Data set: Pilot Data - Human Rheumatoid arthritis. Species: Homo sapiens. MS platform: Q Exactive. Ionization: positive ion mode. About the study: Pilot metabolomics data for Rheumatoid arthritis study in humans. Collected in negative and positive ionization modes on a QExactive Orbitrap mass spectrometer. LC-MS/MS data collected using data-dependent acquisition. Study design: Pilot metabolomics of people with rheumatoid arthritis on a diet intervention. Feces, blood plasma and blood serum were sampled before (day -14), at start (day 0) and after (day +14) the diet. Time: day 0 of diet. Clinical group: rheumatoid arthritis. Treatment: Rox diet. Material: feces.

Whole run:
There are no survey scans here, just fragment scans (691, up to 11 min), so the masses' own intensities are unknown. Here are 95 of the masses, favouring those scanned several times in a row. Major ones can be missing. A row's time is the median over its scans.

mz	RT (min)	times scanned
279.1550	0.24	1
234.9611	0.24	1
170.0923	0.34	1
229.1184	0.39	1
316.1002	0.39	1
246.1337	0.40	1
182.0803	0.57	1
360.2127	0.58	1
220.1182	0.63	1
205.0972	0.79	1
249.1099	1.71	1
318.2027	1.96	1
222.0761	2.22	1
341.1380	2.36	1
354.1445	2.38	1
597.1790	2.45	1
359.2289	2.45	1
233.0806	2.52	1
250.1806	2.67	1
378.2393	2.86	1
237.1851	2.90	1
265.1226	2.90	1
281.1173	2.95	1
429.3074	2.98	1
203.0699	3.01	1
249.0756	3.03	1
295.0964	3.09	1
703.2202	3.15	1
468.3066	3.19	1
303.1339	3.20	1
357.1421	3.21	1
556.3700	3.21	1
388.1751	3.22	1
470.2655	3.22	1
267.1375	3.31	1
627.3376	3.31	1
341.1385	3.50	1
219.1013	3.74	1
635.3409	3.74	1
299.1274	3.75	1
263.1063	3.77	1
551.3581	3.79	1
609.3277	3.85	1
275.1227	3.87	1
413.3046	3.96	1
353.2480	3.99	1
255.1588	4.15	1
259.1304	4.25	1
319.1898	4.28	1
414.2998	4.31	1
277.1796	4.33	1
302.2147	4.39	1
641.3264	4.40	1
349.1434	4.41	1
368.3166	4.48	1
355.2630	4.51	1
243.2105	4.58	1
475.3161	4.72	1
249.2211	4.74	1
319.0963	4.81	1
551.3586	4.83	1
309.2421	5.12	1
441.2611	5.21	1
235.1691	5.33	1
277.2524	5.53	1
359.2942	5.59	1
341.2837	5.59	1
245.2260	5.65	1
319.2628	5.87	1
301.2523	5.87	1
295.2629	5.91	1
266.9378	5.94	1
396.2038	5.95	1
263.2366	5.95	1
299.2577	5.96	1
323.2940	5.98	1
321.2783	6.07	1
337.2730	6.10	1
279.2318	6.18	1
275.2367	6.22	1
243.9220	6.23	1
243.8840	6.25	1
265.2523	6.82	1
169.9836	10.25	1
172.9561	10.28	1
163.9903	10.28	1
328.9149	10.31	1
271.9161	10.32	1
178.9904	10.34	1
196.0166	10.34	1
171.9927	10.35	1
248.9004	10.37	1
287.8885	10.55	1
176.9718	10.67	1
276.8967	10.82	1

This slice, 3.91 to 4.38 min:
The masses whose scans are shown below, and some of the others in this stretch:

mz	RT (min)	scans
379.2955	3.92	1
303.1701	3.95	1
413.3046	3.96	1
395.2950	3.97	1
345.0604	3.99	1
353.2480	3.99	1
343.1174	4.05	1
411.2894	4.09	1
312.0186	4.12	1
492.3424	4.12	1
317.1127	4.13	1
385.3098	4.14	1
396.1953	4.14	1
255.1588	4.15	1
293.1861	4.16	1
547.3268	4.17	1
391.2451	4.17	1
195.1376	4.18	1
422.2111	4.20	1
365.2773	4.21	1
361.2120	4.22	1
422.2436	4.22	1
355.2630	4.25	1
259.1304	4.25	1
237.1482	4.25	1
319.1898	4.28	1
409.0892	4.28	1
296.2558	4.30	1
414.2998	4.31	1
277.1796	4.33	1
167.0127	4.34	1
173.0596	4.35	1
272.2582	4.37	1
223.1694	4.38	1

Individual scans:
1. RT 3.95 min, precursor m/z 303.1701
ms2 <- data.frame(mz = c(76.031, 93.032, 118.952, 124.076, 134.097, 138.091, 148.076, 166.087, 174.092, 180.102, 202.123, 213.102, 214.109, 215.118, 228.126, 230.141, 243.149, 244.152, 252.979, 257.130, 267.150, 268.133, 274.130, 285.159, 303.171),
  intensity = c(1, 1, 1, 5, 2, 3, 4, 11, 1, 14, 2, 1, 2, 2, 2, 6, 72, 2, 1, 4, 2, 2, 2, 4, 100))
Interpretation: Tentatively CCC1=C(C)C(=O)NC1=Cc1[nH]c(C)c(CCC(=O)O)c1C or a related isomer (C17H22N2O3, [M+H]+). Confidence 0.52. Likely class: Tetrapyrroles and derivatives.
Fragment ions: 303.171: precursor; 285.159: C17H21N2O2+ (loss of H2O); 257.130: C15H17N2O2+ (loss of C2H6O); 243.149: C15H19N2O+ (loss of C2H4O2); 180.102: C10H14NO2+; 166.087: C9H12NO2+; 148.076: C9H10NO+; 124.076: C7H10NO+
Possible structures for C17H22N2O3 [M+H]+ (probability): CCC1=C(C)C(=O)NC1=Cc1[nH]c(C)c(CCC(=O)O)c1C 29%; CCC1=C(CC)C(=Cc2[nH]cc(CCC(=O)O)c2C)NC1=O 5%; CCC1=C(C)C(=O)NC1=Cc1cc(C)c(CCCC(=O)O)[nH]1 4%; other 62%

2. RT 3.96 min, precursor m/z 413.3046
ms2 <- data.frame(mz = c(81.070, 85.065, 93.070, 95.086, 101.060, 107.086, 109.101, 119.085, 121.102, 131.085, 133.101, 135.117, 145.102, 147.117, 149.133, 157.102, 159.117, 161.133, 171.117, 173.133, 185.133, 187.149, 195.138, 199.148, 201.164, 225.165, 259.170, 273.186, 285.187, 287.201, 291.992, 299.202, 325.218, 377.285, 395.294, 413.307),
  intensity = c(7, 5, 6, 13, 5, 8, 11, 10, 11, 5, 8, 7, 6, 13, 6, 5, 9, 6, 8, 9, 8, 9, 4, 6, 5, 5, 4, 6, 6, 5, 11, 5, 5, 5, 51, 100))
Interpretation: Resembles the [M+H-H2O]+ spectrum of 9-acetyl-17-hydroxy-10,14-dimethyl-20-oxahexacyclo[11.9.0.0<2,10>.0<4,9>.0<14, 19>.0<19,21>]docosane (CC(=O)C12CCCCC1CC1C3CC4OC45CC(O)CCC5(C)C3CCC12C, m/z 369.2788); the precursor differs by +C2H4O. Ion formula C27H41O3+. The scaffold is a hypothesis.
Fragment ions: 413.307: precursor; 395.294: C27H39O2+ (loss of H2O); 377.285: C27H37O+ (loss of 2 H2O); 225.165: C17H21+; 201.164: C15H21+; 199.148: C15H19+; 195.138: C12H19O2+; 187.149: C14H19+; 185.133: C14H17+; 173.133: C13H17+; 171.117: C13H15+; 161.133: C12H17+; 159.117: C12H15+; 157.102: C12H13+; 149.133: C11H17+; 147.117: C11H15+; 145.102: C11H13+; 135.117: C10H15+; 133.101: C10H13+; 131.085: C10H11+; 121.102: C9H13+; 119.085: C9H11+; 109.101: C8H13+; 107.086: C8H11+; 95.086: C7H11+; 93.070: C7H9+; 81.070: C6H9+

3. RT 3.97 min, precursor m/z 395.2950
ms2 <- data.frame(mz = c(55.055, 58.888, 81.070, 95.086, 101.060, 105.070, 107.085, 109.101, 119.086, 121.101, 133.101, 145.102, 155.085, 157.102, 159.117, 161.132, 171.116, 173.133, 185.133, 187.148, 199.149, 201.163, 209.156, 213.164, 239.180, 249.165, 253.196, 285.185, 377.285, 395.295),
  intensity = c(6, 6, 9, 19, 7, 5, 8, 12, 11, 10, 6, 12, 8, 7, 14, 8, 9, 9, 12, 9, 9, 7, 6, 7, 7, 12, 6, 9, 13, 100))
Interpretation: Best ion formula, uncertain: C27H39O2+. Confidence 0.69.
Fragment ions: 395.295: precursor; 377.285: C27H37O+ (loss of H2O); 285.185: C19H25O2+; 253.196: C19H25+; 249.165: C19H21+; 239.180: C18H23+; 213.164: C16H21+; 201.163: C15H21+; 199.149: C15H19+; 187.148: C14H19+; 185.133: C14H17+; 173.133: C13H17+; 171.116: C13H15+; 161.132: C12H17+; 159.117: C12H15+; 157.102: C12H13+; 155.085: C12H11+; 145.102: C11H13+; 133.101: C10H13+; 121.101: C9H13+; 119.086: C9H11+; 109.101: C8H13+; 107.085: C8H11+; 105.070: C8H9+; 101.060: C5H9O2+; 95.086: C7H11+; 81.070: C6H9+; 55.055: C4H7+

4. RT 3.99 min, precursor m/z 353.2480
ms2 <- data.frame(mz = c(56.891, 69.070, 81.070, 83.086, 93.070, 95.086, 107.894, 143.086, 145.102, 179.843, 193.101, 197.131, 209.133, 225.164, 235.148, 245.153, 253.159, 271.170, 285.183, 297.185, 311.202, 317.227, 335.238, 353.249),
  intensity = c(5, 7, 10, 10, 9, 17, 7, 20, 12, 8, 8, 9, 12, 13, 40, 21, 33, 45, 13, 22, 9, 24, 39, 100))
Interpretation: The ion is C24H33O2+. Confidence 0.99. Likely class: Steroids and steroid derivatives.
Fragment ions: 353.249: precursor; 335.238: C24H31O+ (loss of H2O); 317.227: C24H29+ (loss of 2 H2O); 311.202: C21H27O2+ (loss of C3H6); 297.185: C20H25O2+ (loss of C4H8); 271.170: C18H23O2+ (loss of C6H10); 253.159: C18H21O+; 245.153: C16H21O2+; 235.148: C18H19+; 225.164: C17H21+; 209.133: C16H17+; 193.101: C15H13+; 145.102: C11H13+; 143.086: C11H11+; 95.086: C7H11+; 93.070: C7H9+; 83.086: C6H11+; 81.070: C6H9+; 69.070: C5H9+

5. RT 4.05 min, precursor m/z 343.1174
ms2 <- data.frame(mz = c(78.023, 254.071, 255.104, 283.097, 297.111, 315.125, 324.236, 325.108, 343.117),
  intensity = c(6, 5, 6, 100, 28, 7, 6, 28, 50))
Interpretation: The ion is C19H19O6+. Confidence 1.00.
Fragment ions: 343.117: precursor; 325.108: C19H17O5+ (loss of H2O); 297.111: C18H17O4+ (loss of CH2O2); 283.097: C17H15O4+ (loss of C2H4O2)

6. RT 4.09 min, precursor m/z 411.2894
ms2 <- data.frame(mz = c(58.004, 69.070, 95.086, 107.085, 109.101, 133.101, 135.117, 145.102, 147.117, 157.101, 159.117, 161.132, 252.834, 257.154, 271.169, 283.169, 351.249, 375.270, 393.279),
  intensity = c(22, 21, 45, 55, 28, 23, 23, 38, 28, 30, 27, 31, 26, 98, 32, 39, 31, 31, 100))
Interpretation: The ion is C27H39O3+. Confidence 0.95.
Fragment ions: 393.279: C27H37O2+ (loss of H2O); 283.169: C19H23O2+; 271.169: C18H23O2+; 257.154: C17H21O2+; 161.132: C12H17+; 159.117: C12H15+; 157.101: C12H13+; 147.117: C11H15+; 145.102: C11H13+; 135.117: C10H15+; 133.101: C10H13+; 109.101: C8H13+; 107.085: C8H11+; 95.086: C7H11+; 69.070: C5H9+

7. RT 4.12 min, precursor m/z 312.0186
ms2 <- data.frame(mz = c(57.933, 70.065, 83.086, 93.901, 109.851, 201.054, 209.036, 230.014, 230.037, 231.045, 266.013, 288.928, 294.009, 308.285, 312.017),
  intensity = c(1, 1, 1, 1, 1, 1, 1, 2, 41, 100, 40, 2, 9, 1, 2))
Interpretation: Likely 5-Hydroxy Diclofenac, O=C(O)Cc1cc(O)ccc1Nc1c(Cl)cccc1Cl or a close isomer (C14H11Cl2NO3, [M+H]+). Confidence 0.90. Likely class: Benzene and substituted derivatives.
Fragment ions: 312.017: precursor; 294.009: C14H10Cl2NO2+ (loss of H2O); 266.013: C13H10Cl2NO+ (loss of CH2O2); 231.045: C13H10ClNO+•; 230.037: C13H9ClNO+ (loss of CH3ClO2)

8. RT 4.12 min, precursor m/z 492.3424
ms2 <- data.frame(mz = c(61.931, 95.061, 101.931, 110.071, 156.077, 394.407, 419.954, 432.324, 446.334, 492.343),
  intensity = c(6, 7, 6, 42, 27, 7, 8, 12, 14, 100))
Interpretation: The ion is C27H46N3O5+. Confidence 0.99. Likely class: Carboxylic acids and derivatives.
Fragment ions: 492.343: precursor; 156.077: C6H10N3O2+; 110.071: C5H8N3+; 95.061: C5H7N2+

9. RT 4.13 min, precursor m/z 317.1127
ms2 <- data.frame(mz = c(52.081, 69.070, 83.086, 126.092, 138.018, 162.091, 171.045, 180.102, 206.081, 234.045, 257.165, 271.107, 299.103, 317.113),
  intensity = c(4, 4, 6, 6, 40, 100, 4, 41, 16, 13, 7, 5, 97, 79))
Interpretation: Formula C16H16N2O5 ([M+H]+), rings plus double bonds: 10. No structure assigned.
Fragment ions: 317.113: precursor; 299.103: C16H15N2O4+ (loss of H2O); 271.107: C15H15N2O3+ (loss of CH2O2); 206.081: C11H12NO3+; 180.102: C10H14NO2+; 162.091: C10H12NO+; 138.018: C6H4NO3+; 126.092: C7H12NO+; 83.086: C6H11+

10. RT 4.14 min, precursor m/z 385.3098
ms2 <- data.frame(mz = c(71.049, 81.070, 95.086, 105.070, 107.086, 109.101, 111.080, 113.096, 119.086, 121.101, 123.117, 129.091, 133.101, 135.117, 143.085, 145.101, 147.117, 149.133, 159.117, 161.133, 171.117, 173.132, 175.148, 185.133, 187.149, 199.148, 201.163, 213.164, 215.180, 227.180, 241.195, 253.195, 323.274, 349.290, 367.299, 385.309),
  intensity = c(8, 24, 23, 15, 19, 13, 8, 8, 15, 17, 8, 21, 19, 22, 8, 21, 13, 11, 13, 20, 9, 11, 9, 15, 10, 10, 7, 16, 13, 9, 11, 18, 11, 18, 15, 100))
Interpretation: The ion is C26H41O2+. Confidence 1.00. Likely class: Steroids and steroid derivatives.
Fragment ions: 385.309: precursor; 367.299: C26H39O+ (loss of H2O); 349.290: C26H37+ (loss of 2 H2O); 323.274: C24H35+ (loss of C2H6O2); 253.195: C19H25+; 241.195: C18H25+; 227.180: C17H23+; 215.180: C16H23+; 213.164: C16H21+; 201.163: C15H21+; 199.148: C15H19+; 187.149: C14H19+; 185.133: C14H17+; 175.148: C13H19+; 173.132: C13H17+; 171.117: C13H15+; 161.133: C12H17+; 159.117: C12H15+; 149.133: C11H17+; 147.117: C11H15+; 145.101: C11H13+; 143.085: C11H11+; 135.117: C10H15+; 133.101: C10H13+; 129.091: C7H13O2+; 123.117: C9H15+; 121.101: C9H13+; 119.086: C9H11+; 113.096: C7H13O+; 111.080: C7H11O+; 109.101: C8H13+; 107.086: C8H11+; 105.070: C8H9+; 95.086: C7H11+; 81.070: C6H9+; 71.049: C4H7O+

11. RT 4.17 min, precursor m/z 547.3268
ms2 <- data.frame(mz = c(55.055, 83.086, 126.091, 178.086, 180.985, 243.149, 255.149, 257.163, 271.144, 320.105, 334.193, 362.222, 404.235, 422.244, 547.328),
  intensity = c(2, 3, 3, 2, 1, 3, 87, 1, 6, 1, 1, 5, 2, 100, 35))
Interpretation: C32H43N4O4+; most likely C32H42N4O4 as [M+H]+. No structure assigned. Confidence 0.77. Likely class: Tetrapyrroles and derivatives.
Fragment ions: 547.328: precursor; 422.244: C25H32N3O3+; 362.222: C23H28N3O+; 271.144: C16H19N2O2+; 255.149: C16H19N2O+

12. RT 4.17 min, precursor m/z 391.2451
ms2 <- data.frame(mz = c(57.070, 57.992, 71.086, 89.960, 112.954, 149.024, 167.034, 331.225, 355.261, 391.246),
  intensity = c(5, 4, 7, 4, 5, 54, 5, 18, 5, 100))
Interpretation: C21H36NaO5+; most likely C21H36O5 as [M+Na]+. No structure assigned. Confidence 0.90.
Fragment ions: 391.246: precursor; 331.225: C19H32NaO3+ (loss of C2H4O2); 167.034: C8H7O4+; 149.024: C8H5O3+; 71.086: C5H11+; 57.070: C4H9+
Possible structures for C21H36O5 [M+Na]+ (probability): 1,2r-diacetoxy-4r-hydroxy-n-heptadeca-16-yne, C#CCCCCCCCCCCCC(O)CC(COC(C)=O)OC(C)=O 10%; [(2R,4R)-2-acetyloxy-1-hydroxyheptadec-16-yn-4-yl] acetate, C#CCCCCCCCCCCCC(CC(CO)OC(C)=O)OC(C)=O 10%; 1,4r-diacetoxy-2r-hydroxy-n-heptadec-16-yne, C#CCCCCCCCCCCCC(CC(O)COC(C)=O)OC(C)=O 4%; other 76%

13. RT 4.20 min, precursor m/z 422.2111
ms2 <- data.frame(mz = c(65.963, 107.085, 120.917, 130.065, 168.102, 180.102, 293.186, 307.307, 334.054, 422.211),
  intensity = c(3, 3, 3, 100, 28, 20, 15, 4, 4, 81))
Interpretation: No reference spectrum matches. Ranked ion formulas (unconfirmed): C21H32N3O4S+ 0.66. If right, neutral C21H31N3O4S, [M+H]+. Assuming C21H32N3O4S+: assigned product ions: 293.186 C16H25N2O3+, 180.102 C10H14NO2+, 168.102 C9H14NO2+, 130.065 C9H8N+.

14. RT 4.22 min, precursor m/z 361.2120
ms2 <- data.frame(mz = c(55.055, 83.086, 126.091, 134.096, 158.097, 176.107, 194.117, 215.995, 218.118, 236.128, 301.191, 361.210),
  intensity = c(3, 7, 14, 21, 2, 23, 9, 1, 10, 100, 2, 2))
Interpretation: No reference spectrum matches. Ranked ion formulas (unconfirmed): C20H29N2O4+ 0.90. If right, neutral C20H28N2O4, [M+H]+. Assuming C20H29N2O4+: assigned product ions: 236.128 C13H18NO3+, 218.118 C13H16NO2+, 194.117 C11H16NO2+, 176.107 C11H14NO+, 134.096 C9H12N+, 126.091 C7H12NO+, 83.086 C6H11+.

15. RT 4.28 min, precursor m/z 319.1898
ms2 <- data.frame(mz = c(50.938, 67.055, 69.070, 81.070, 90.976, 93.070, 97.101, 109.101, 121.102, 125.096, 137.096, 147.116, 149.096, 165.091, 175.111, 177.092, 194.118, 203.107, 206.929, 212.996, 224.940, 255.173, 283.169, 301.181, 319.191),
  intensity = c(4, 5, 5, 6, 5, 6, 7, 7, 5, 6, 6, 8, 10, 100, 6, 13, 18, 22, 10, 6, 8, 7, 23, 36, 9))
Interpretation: The ion is C19H27O4+. Confidence 1.00.
Fragment ions: 319.191: precursor; 301.181: C19H25O3+ (loss of H2O); 283.169: C19H23O2+ (loss of 2 H2O); 203.107: C13H15O2+; 177.092: C11H13O2+; 175.111: C12H15O+; 165.091: C10H13O2+; 149.096: C10H13O+; 147.116: C11H15+; 137.096: C9H13O+; 125.096: C8H13O+; 121.102: C9H13+; 109.101: C8H13+; 97.101: C7H13+; 93.070: C7H9+; 81.070: C6H9+; 69.070: C5H9+; 67.055: C5H7+

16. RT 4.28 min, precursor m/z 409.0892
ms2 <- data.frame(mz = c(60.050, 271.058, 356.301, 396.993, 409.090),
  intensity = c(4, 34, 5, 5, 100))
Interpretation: The ion is C20H18NaO8+. Confidence 0.92.
Fragment ions: 409.090: precursor; 271.058: C13H12NaO5+
Possible structures for C20H18O8 [M+Na]+ (probability): c1cc2c(cc1OC1OCC3C(Oc4ccc5c(c4)OCO5)OCC13)OCO2 22%; other 78%

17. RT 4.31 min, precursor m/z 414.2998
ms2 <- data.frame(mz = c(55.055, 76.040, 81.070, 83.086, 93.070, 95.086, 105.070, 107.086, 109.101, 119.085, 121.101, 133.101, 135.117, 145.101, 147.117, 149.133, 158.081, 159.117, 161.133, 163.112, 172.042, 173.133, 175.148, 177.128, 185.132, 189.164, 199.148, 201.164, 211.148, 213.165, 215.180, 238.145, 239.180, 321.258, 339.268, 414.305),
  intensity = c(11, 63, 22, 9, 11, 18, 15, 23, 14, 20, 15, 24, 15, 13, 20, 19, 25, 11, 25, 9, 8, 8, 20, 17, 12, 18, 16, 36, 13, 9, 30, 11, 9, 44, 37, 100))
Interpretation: Putatively Glycoursodeoxycholic acid (C26H43NO5, [M+H-2H2O]+): CC(CCC(=O)NCC(=O)O)C1CCC2C3C(O)CC4CC(O)CCC4(C)C3CCC12C. (Steroids and steroid derivatives).
Fragment ions: 414.305: precursor; 339.268: C24H35O+ (loss of C2H5NO2); 321.258: C24H33+ (loss of C2H7NO3); 239.180: C18H23+; 238.145: C13H20NO3+; 215.180: C16H23+; 213.165: C16H21+; 211.148: C16H19+; 201.164: C15H21+; 199.148: C15H19+; 189.164: C14H21+; 185.132: C14H17+; 177.128: C12H17O+; 175.148: C13H19+; 173.133: C13H17+; 163.112: C11H15O+; 161.133: C12H17+; 159.117: C12H15+; 158.081: C7H12NO3+ (*C(C)CCC(=O)NCC(=O)O); 149.133: C11H17+; 147.117: C11H15+; 145.101: C11H13+; 135.117: C10H15+; 133.101: C10H13+; 121.101: C9H13+; 119.085: C9H11+; 109.101: C8H13+; 107.086: C8H11+; 105.070: C8H9+; 95.086: C7H11+; 93.070: C7H9+; 83.086: C6H11+; 81.070: C6H9+; 76.040: C2H6NO2+

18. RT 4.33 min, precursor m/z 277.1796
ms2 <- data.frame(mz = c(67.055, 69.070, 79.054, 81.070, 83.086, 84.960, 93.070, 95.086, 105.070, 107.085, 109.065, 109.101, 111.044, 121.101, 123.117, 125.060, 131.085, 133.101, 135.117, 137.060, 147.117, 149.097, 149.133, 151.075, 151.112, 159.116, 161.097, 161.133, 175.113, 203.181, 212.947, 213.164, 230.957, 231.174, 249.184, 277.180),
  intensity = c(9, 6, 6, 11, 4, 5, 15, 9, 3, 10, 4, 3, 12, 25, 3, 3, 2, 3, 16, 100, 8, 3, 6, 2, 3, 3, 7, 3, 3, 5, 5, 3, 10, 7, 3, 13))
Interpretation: The ion is C17H25O3+. Confidence 1.00.
Fragment ions: 277.180: precursor; 231.174: C16H23O+ (loss of CH2O2); 161.097: C11H13O+; 149.133: C11H17+; 147.117: C11H15+; 137.060: C8H9O2+; 135.117: C10H15+; 121.101: C9H13+; 111.044: C6H7O2+; 109.065: C7H9O+; 107.085: C8H11+; 95.086: C7H11+; 93.070: C7H9+; 83.086: C6H11+; 81.070: C6H9+; 79.054: C6H7+; 69.070: C5H9+; 67.055: C5H7+

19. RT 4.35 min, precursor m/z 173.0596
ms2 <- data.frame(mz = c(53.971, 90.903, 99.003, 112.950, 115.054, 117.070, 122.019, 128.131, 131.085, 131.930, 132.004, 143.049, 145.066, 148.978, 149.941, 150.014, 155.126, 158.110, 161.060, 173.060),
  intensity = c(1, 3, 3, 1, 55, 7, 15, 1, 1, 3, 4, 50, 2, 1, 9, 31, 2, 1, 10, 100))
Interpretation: Best ion formula, uncertain: C11H9O2+. The call may need more than this one scan. Confidence 0.74.
Fragment ions: 173.060: precursor; 143.049: C10H7O+ (loss of CH2O); 117.070: C9H9+ (loss of C2O2); 115.054: C9H7+ (loss of C2H2O2)

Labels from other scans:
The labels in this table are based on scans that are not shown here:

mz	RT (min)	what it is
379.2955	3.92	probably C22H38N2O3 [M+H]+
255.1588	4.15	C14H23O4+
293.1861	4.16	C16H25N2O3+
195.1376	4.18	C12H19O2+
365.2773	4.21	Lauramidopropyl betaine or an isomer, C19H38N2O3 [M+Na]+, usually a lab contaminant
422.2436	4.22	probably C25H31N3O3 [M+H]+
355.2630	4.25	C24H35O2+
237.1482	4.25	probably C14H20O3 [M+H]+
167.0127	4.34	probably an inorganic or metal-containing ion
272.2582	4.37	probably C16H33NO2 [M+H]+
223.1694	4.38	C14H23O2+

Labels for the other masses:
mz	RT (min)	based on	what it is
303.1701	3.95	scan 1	tentatively CCC1=C(C)C(=O)NC1=Cc1[nH]c(C)c(CCC(=O)O)c1C or an isomer, C17H22N2O3 [M+H]+
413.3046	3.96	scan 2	C27H41O3+
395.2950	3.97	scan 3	tentatively C27H39O2+
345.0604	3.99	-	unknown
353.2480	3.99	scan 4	C24H33O2+
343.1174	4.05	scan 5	C19H19O6+
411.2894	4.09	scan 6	C27H39O3+
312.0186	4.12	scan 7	likely 5-Hydroxy Diclofenac or an isomer, C14H11Cl2NO3 [M+H]+
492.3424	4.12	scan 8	C27H46N3O5+
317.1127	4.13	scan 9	probably C16H16N2O5 [M+H]+
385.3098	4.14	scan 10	C26H41O2+
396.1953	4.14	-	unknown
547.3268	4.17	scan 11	probably C32H42N4O4 [M+H]+
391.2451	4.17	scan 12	probably C21H36O5 [M+Na]+
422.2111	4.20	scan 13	unknown
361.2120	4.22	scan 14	unknown
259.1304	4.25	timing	probably [M+Na]+ of the molecule that gives 237.1482 (C14H20O3)
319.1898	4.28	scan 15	C19H27O4+
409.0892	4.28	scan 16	C20H18NaO8+
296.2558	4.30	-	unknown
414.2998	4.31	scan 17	putatively Glycoursodeoxycholic acid, C26H43NO5 [M+H-2H2O]+
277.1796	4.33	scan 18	C17H25O3+
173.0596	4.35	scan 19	tentatively C11H9O2+

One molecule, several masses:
- At 4.25 min, 2 masses probably come from one molecule, C14H20O3: 237.1482 [M+H]+ and 259.1304 [M+Na]+.